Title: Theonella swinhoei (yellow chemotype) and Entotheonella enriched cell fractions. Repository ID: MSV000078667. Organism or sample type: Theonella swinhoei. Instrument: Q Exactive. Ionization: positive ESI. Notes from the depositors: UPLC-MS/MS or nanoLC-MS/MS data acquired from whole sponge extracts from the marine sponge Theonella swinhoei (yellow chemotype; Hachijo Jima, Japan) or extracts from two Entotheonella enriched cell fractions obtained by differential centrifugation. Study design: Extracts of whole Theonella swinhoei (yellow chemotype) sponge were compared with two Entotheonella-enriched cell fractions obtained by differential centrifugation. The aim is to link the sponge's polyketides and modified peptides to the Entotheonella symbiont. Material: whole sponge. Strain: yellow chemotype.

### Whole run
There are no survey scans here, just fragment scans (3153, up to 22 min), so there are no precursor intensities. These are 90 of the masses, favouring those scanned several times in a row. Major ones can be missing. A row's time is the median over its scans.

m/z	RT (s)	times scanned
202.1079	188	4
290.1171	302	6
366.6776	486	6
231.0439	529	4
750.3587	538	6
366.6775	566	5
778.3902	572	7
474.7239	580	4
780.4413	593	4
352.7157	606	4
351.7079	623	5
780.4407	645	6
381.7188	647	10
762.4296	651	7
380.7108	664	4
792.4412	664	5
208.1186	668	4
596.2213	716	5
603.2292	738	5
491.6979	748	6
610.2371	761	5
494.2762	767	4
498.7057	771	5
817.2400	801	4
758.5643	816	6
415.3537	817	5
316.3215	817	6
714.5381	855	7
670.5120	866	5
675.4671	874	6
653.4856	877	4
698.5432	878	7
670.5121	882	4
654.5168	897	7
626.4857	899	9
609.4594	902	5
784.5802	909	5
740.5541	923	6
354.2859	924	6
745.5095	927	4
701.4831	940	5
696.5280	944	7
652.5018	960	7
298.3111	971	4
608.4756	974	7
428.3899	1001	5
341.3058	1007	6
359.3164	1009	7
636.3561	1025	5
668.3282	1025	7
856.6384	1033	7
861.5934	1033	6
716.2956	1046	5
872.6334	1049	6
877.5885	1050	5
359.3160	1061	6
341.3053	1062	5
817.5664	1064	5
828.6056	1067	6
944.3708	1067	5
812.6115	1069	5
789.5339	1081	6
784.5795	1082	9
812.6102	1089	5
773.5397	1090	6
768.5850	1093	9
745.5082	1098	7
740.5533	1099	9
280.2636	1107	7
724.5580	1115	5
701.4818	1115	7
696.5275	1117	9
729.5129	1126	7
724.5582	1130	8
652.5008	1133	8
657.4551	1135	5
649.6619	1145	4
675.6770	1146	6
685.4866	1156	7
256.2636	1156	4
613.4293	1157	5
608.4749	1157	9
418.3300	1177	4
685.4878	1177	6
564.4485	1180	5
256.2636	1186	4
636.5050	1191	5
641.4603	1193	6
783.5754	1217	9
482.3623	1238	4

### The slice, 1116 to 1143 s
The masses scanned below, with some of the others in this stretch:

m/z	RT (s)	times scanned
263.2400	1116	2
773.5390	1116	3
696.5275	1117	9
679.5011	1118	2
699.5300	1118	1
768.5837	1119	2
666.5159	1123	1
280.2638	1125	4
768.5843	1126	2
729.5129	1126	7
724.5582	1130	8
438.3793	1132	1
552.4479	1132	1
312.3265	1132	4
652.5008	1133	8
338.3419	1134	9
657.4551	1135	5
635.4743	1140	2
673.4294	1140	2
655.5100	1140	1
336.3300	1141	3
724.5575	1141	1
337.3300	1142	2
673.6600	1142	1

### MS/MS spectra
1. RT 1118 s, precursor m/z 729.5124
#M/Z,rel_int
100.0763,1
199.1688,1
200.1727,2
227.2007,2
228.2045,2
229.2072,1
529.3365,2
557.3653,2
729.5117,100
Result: The ion is C38H74NaO11+. This ion alone may not settle the call.

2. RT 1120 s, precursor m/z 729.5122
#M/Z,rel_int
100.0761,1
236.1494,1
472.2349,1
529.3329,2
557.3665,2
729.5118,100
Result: The ion is C38H74NaO11+. This ion alone may not settle the call.

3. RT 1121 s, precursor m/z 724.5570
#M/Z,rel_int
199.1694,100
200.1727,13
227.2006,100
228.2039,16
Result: Likely CCCCCCCCCCCC(=O)OCCOCCOCCOCCOCCOCCOCCOCCOC(=O)CCCCCCCCC or a close isomer (C38H74O11, [M+NH4]+). Confidence 0.72. Class: Glycerolipids.
Peak formulas, by exact mass:
199.1694: C12H23O2+
227.2006: C14H27O2+

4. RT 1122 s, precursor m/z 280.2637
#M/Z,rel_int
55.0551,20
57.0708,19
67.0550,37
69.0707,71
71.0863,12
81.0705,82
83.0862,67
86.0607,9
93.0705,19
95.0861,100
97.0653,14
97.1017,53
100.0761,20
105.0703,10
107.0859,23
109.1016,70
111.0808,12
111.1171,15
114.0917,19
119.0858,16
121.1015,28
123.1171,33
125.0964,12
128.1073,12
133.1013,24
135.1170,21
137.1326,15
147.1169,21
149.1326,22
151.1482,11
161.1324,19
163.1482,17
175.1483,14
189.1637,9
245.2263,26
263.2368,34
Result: Tentatively the lipid FA 18:2 amide (C18H33NO, [M+H]+). Confidence 0.55.
Peak formulas, by exact mass:
55.0551: C4H7+
57.0708: C4H9+
67.0550: C5H7+
69.0707: C5H9+
71.0863: C5H11+
81.0705: C6H9+
83.0862: C6H11+
86.0607: C4H8NO+
93.0705: C7H9+
95.0861: C7H11+
97.0653: C6H9O+
97.1017: C7H13+
100.0761: C5H10NO+
105.0703: C8H9+
107.0859: C8H11+
109.1016: C8H13+
111.0808: C7H11O+
111.1171: C8H15+
114.0917: C6H12NO+
119.0858: C9H11+
121.1015: C9H13+
123.1171: C9H15+
125.0964: C8H13O+
128.1073: C7H14NO+
133.1013: C10H13+
135.1170: C10H15+
137.1326: C10H17+
147.1169: C11H15+
149.1326: C11H17+
151.1482: C11H19+
163.1482: C12H19+
245.2263: C18H29+
263.2368: C18H31O+

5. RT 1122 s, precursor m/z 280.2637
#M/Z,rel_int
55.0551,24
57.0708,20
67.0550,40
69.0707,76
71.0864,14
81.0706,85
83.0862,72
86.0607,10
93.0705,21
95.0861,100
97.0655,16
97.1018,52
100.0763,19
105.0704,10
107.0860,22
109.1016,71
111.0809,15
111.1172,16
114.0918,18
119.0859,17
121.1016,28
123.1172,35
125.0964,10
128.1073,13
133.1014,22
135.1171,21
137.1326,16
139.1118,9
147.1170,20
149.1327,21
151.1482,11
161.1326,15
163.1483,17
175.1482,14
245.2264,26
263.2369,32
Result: Tentatively the lipid FA 18:2 amide (C18H33NO, [M+H]+). Confidence 0.55.
Peak formulas, by exact mass:
55.0551: C4H7+
57.0708: C4H9+
67.0550: C5H7+
69.0707: C5H9+
71.0864: C5H11+
81.0706: C6H9+
83.0862: C6H11+
86.0607: C4H8NO+
93.0705: C7H9+
95.0861: C7H11+
97.0655: C6H9O+
97.1018: C7H13+
100.0763: C5H10NO+
105.0704: C8H9+
107.0860: C8H11+
109.1016: C8H13+
111.0809: C7H11O+
111.1172: C8H15+
114.0918: C6H12NO+
119.0859: C9H11+
121.1016: C9H13+
123.1172: C9H15+
125.0964: C8H13O+
128.1073: C7H14NO+
133.1014: C10H13+
135.1171: C10H15+
137.1326: C10H17+
139.1118: C9H15O+
147.1170: C11H15+
149.1327: C11H17+
151.1482: C11H19+
163.1483: C12H19+
245.2264: C18H29+
263.2369: C18H31O+

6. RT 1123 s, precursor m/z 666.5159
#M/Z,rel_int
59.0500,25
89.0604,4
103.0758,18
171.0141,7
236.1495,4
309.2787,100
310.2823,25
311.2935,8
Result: Candidate ion formulas, none certain: C35H72NO10+, score 0.67. If right, neutral C35H68O10, [M+NH4]+. Assuming C35H72NO10+: assigned product ions: 309.2787 C20H37O2+, 236.1495 C10H22NO5+, 103.0758 C5H11O2+, 59.0500 C3H7O+.

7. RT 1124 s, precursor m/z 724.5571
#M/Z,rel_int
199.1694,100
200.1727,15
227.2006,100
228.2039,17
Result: Likely CCCCCCCCCCCC(=O)OCCOCCOCCOCCOCCOCCOCCOCCOC(=O)CCCCCCCCC or a close isomer (C38H74O11, [M+NH4]+). Confidence 0.72. Class: Glycerolipids.
Peak formulas, by exact mass:
199.1694: C12H23O2+
227.2006: C14H27O2+

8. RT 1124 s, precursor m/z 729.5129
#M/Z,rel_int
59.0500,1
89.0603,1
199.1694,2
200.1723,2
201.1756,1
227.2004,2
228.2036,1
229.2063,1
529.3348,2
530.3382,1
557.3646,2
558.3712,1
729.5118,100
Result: Appears at about the same time as scan 3, and the two masses fit one molecule, C38H74O11, as [M+NH4]+ there and [M+Na]+ here. The ion is then C38H74NaO11+.

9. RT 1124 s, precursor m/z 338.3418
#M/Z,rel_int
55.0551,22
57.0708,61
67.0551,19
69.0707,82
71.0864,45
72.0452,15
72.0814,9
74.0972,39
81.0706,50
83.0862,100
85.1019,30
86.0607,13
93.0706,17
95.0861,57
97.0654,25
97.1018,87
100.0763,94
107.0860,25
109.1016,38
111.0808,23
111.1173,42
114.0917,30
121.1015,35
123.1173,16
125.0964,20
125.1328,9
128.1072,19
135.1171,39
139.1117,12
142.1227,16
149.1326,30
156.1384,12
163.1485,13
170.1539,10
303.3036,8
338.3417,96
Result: [M+H]+ of FA 22:1 amide, C22H43NO; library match, given at the level the spectrum supports. Belongs to fatty acid amide.
Peak formulas, by exact mass:
55.0551: C4H7+
57.0708: C4H9+
67.0551: C5H7+
69.0707: C5H9+
71.0864: C5H11+
81.0706: C6H9+
83.0862: C6H11+
85.1019: C6H13+
86.0607: C4H8NO+
93.0706: C7H9+
95.0861: C7H11+
97.0654: C6H9O+
97.1018: C7H13+
100.0763: C5H10NO+
107.0860: C8H11+
109.1016: C8H13+
111.0808: C7H11O+
111.1173: C8H15+
114.0917: C6H12NO+
121.1015: C9H13+
123.1173: C9H15+
125.0964: C8H13O+
125.1328: C9H17+
128.1072: C7H14NO+
135.1171: C10H15+
139.1117: C9H15O+
142.1227: C8H16NO+
149.1326: C11H17+
156.1384: C9H18NO+
163.1485: C12H19+
170.1539: C10H20NO+
338.3417: precursor

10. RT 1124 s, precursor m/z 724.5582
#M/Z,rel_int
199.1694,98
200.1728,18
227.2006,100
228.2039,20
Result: Likely CCCCCCCCCCCC(=O)OCCOCCOCCOCCOCCOCCOCCOCCOC(=O)CCCCCCCCC or a close isomer (C38H74O11, [M+NH4]+). Confidence 0.72. Class: Glycerolipids.
Peak formulas, by exact mass:
199.1694: C12H23O2+
227.2006: C14H27O2+

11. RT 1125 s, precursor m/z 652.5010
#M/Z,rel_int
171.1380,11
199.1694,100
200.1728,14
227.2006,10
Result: Likely formula C34H66O10 ([M+NH4]+, ion C34H70NO10+). Confidence 0.89. Class: Fatty Acyls. This scan alone may not settle the call.
Peak formulas, by exact mass:
171.1380: C10H19O2+
199.1694: C12H23O2+
227.2006: C14H27O2+
Ranked candidates for C34H66O10 [M+NH4]+:
CCCCCCCCCCCC(=O)OCCOCCOCCOCCOCCOCCOCCOC(=O)CCCCCCC, p=0.43
CCCCCCCCCCCC(=O)OCCOCCOCCOCCOCCOCCOCCOC(=O)C(CC)CCCC, p=0.17
other, p=0.40

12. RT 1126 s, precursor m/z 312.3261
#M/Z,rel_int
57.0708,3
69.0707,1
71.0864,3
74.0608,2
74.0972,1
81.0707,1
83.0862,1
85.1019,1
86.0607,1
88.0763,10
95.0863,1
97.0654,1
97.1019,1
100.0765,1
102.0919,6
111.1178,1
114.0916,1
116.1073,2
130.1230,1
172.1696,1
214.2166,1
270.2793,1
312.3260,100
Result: [M+H]+ of C20H41NO; a weak lead is Icosanamide, CCCCCCCCCCCCCCCCCCCC(N)=O or something close to it. Confidence 0.53. Class: Fatty Acyls.
Peak formulas, by exact mass:
57.0708: C4H9+
69.0707: C5H9+
71.0864: C5H11+
74.0608: C3H8NO+
74.0972: C4H12N+
81.0707: C6H9+
83.0862: C6H11+
85.1019: C6H13+
86.0607: C4H8NO+
88.0763: C4H10NO+
95.0863: C7H11+
97.0654: C6H9O+
97.1019: C7H13+
100.0765: C5H10NO+
102.0919: C5H12NO+
111.1178: C8H15+
114.0916: C6H12NO+
116.1073: C6H14NO+
130.1230: C7H16NO+
172.1696: C10H22NO+
214.2166: C13H28NO+
270.2793: C17H36NO+
312.3260: precursor
Ranked candidates for C20H41NO [M+H]+:
Icosanamide, CCCCCCCCCCCCCCCCCCCC(N)=O, p=0.35
other, p=0.65

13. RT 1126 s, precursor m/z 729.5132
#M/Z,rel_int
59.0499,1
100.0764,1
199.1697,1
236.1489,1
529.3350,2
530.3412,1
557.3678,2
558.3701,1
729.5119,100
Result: Comes out with scan 3, and the two masses fit one molecule, C38H74O11, as [M+NH4]+ there and [M+Na]+ here. [M+Na]+ of C38H74O11; a weak lead is CCCCCCCCCCCC(=O)OCCOCCOCCOCCOCCOCCOCCOCCOC(=O)CCCCCCCCC or something close to it. Confidence 0.66. Class: Glycerolipids. This ion alone may not settle the call.
Peak formulas, by exact mass:
59.0499: C3H7O+
199.1697: C12H23O2+
529.3350: C26H50NaO9+
557.3678: C28H54NaO9+
729.5119: precursor

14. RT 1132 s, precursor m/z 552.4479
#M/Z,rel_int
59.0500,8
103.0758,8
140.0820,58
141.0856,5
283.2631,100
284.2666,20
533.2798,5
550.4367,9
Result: Tentative composition C29H62NO8+. Confidence 0.61.
Peak formulas, by exact mass:
59.0500: C3H7O+
103.0758: C5H11O2+
283.2631: C18H35O2+

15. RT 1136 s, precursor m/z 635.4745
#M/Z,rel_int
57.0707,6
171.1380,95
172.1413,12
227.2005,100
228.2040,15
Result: [M+H]+ of C34H66O10; a weak lead is CCCCCCCCCCCC(=O)OCCOCCOCCOCCOCCOCCOCCOC(=O)CCCCCCC or something close to it. Confidence 0.69.
Peak formulas, by exact mass:
57.0707: C4H9+
171.1380: C10H19O2+
227.2005: C14H27O2+

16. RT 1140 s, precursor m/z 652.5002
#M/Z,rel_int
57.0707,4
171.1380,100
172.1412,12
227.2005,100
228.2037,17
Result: [M+NH4]+ of C34H66O10; a weak lead is CCCCCCCCCCCC(=O)OCCOCCOCCOCCOCCOCCOCCOC(=O)CCCCCCC or something close to it. Confidence 0.51. Class: Fatty Acyls.
Peak formulas, by exact mass:
57.0707: C4H9+
171.1380: C10H19O2+
227.2005: C14H27O2+

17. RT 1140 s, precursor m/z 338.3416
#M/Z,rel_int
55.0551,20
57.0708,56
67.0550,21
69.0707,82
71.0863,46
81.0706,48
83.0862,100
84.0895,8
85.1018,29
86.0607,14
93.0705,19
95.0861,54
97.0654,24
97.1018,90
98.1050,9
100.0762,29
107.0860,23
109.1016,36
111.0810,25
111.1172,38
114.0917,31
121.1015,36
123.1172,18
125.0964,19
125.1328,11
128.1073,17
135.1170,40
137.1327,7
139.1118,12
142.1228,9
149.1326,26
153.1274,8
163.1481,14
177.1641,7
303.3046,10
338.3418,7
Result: Lipid FA 22:1 amide (C22H43NO, [M+H]+), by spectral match. (fatty acid amide).
Peak formulas, by exact mass:
55.0551: C4H7+
57.0708: C4H9+
67.0550: C5H7+
69.0707: C5H9+
71.0863: C5H11+
81.0706: C6H9+
83.0862: C6H11+
85.1018: C6H13+
86.0607: C4H8NO+
93.0705: C7H9+
95.0861: C7H11+
97.0654: C6H9O+
97.1018: C7H13+
100.0762: C5H10NO+
107.0860: C8H11+
109.1016: C8H13+
111.0810: C7H11O+
111.1172: C8H15+
114.0917: C6H12NO+
121.1015: C9H13+
123.1172: C9H15+
125.0964: C8H13O+
125.1328: C9H17+
128.1073: C7H14NO+
135.1170: C10H15+
137.1327: C10H17+
139.1118: C9H15O+
142.1228: C8H16NO+
149.1326: C11H17+
163.1481: C12H19+
177.1641: C13H21+
303.3046: C22H39+
338.3418: precursor

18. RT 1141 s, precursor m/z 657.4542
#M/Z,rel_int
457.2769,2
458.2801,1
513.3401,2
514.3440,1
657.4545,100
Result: Appears at about the same time as scan 15, and the two masses fit one molecule, C34H66O10, as [M+H]+ there and [M+Na]+ here. So this ion is probably C34H66NaO10+.
Peak formulas, by exact mass:
457.2769: C22H42NaO8+
513.3401: C26H50NaO8+
657.4545: precursor

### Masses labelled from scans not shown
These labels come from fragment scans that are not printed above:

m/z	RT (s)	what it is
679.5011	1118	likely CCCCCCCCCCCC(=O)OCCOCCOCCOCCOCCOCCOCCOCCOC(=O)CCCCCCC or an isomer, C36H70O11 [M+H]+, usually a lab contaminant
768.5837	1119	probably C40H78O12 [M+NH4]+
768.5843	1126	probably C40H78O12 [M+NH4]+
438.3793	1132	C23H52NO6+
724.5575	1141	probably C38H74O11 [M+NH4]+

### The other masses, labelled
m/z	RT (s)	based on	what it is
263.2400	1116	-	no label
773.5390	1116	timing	probably [M+Na]+ of the molecule that gives 768.5837 (C40H78O12)
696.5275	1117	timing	probably [M+NH4]+ of the molecule that gives 679.5011 (C36H70O11), usually a lab contaminant
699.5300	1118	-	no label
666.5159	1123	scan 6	no label
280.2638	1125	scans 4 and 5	tentatively FA 18:2 amide, C18H33NO [M+H]+
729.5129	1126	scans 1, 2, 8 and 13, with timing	probably [M+Na]+ of the molecule that gives 724.5582 (C38H74O11), usually a lab contaminant
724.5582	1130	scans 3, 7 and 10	likely CCCCCCCCCCCC(=O)OCCOCCOCCOCCOCCOCCOCCOCCOC(=O)CCCCCCCCC or an isomer, C38H74O11 [M+NH4]+, usually a lab contaminant
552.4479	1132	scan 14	tentatively C29H62NO8+
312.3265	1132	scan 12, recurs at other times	tentatively Icosanamide or an isomer, C20H41NO [M+H]+ (perhaps background, or a peak's tail)
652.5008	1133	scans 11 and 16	tentatively CCCCCCCCCCCC(=O)OCCOCCOCCOCCOCCOCCOCCOC(=O)CCCCCCC or an isomer, C34H66O10 [M+NH4]+, usually a lab contaminant
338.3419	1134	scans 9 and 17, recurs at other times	putatively FA 22:1 amide, C22H43NO [M+H]+, usually a lab contaminant (perhaps background, or a peak's tail)
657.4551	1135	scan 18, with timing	probably [M+Na]+ of the molecule that gives 635.4743 (C34H66O10), usually a lab contaminant
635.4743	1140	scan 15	tentatively CCCCCCCCCCCC(=O)OCCOCCOCCOCCOCCOCCOCCOC(=O)CCCCCCC or an isomer, C34H66O10 [M+H]+, usually a lab contaminant
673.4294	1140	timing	probably [M+K]+ of the molecule that gives 635.4743 (C34H66O10), usually a lab contaminant
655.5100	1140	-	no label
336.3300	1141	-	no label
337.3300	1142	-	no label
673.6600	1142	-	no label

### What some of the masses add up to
- At 1118 s, 2 masses probably come from one molecule, likely CCCCCCCCCCCC(=O)OCCOCCOCCOCCOCCOCCOCCOCCOC(=O)CCCCCCC or an isomer (C36H70O11), usually a lab contaminant: 679.5011 [M+H]+ and 696.5275 [M+NH4]+.
- At 1119 s, 2 masses probably come from one molecule, C40H78O12: 768.5837 [M+NH4]+ and 773.5390 [M+Na]+.
- At 1130 s, 2 masses probably come from one molecule, likely CCCCCCCCCCCC(=O)OCCOCCOCCOCCOCCOCCOCCOCCOC(=O)CCCCCCCCC or an isomer (C38H74O11), usually a lab contaminant: 724.5582 [M+NH4]+ and 729.5129 [M+Na]+.
- At 1140 s, 3 masses probably come from one molecule, tentatively CCCCCCCCCCCC(=O)OCCOCCOCCOCCOCCOCCOCCOC(=O)CCCCCCC or an isomer (C34H66O10), usually a lab contaminant: 635.4743 [M+H]+, 657.4551 [M+Na]+ and 673.4294 [M+K]+.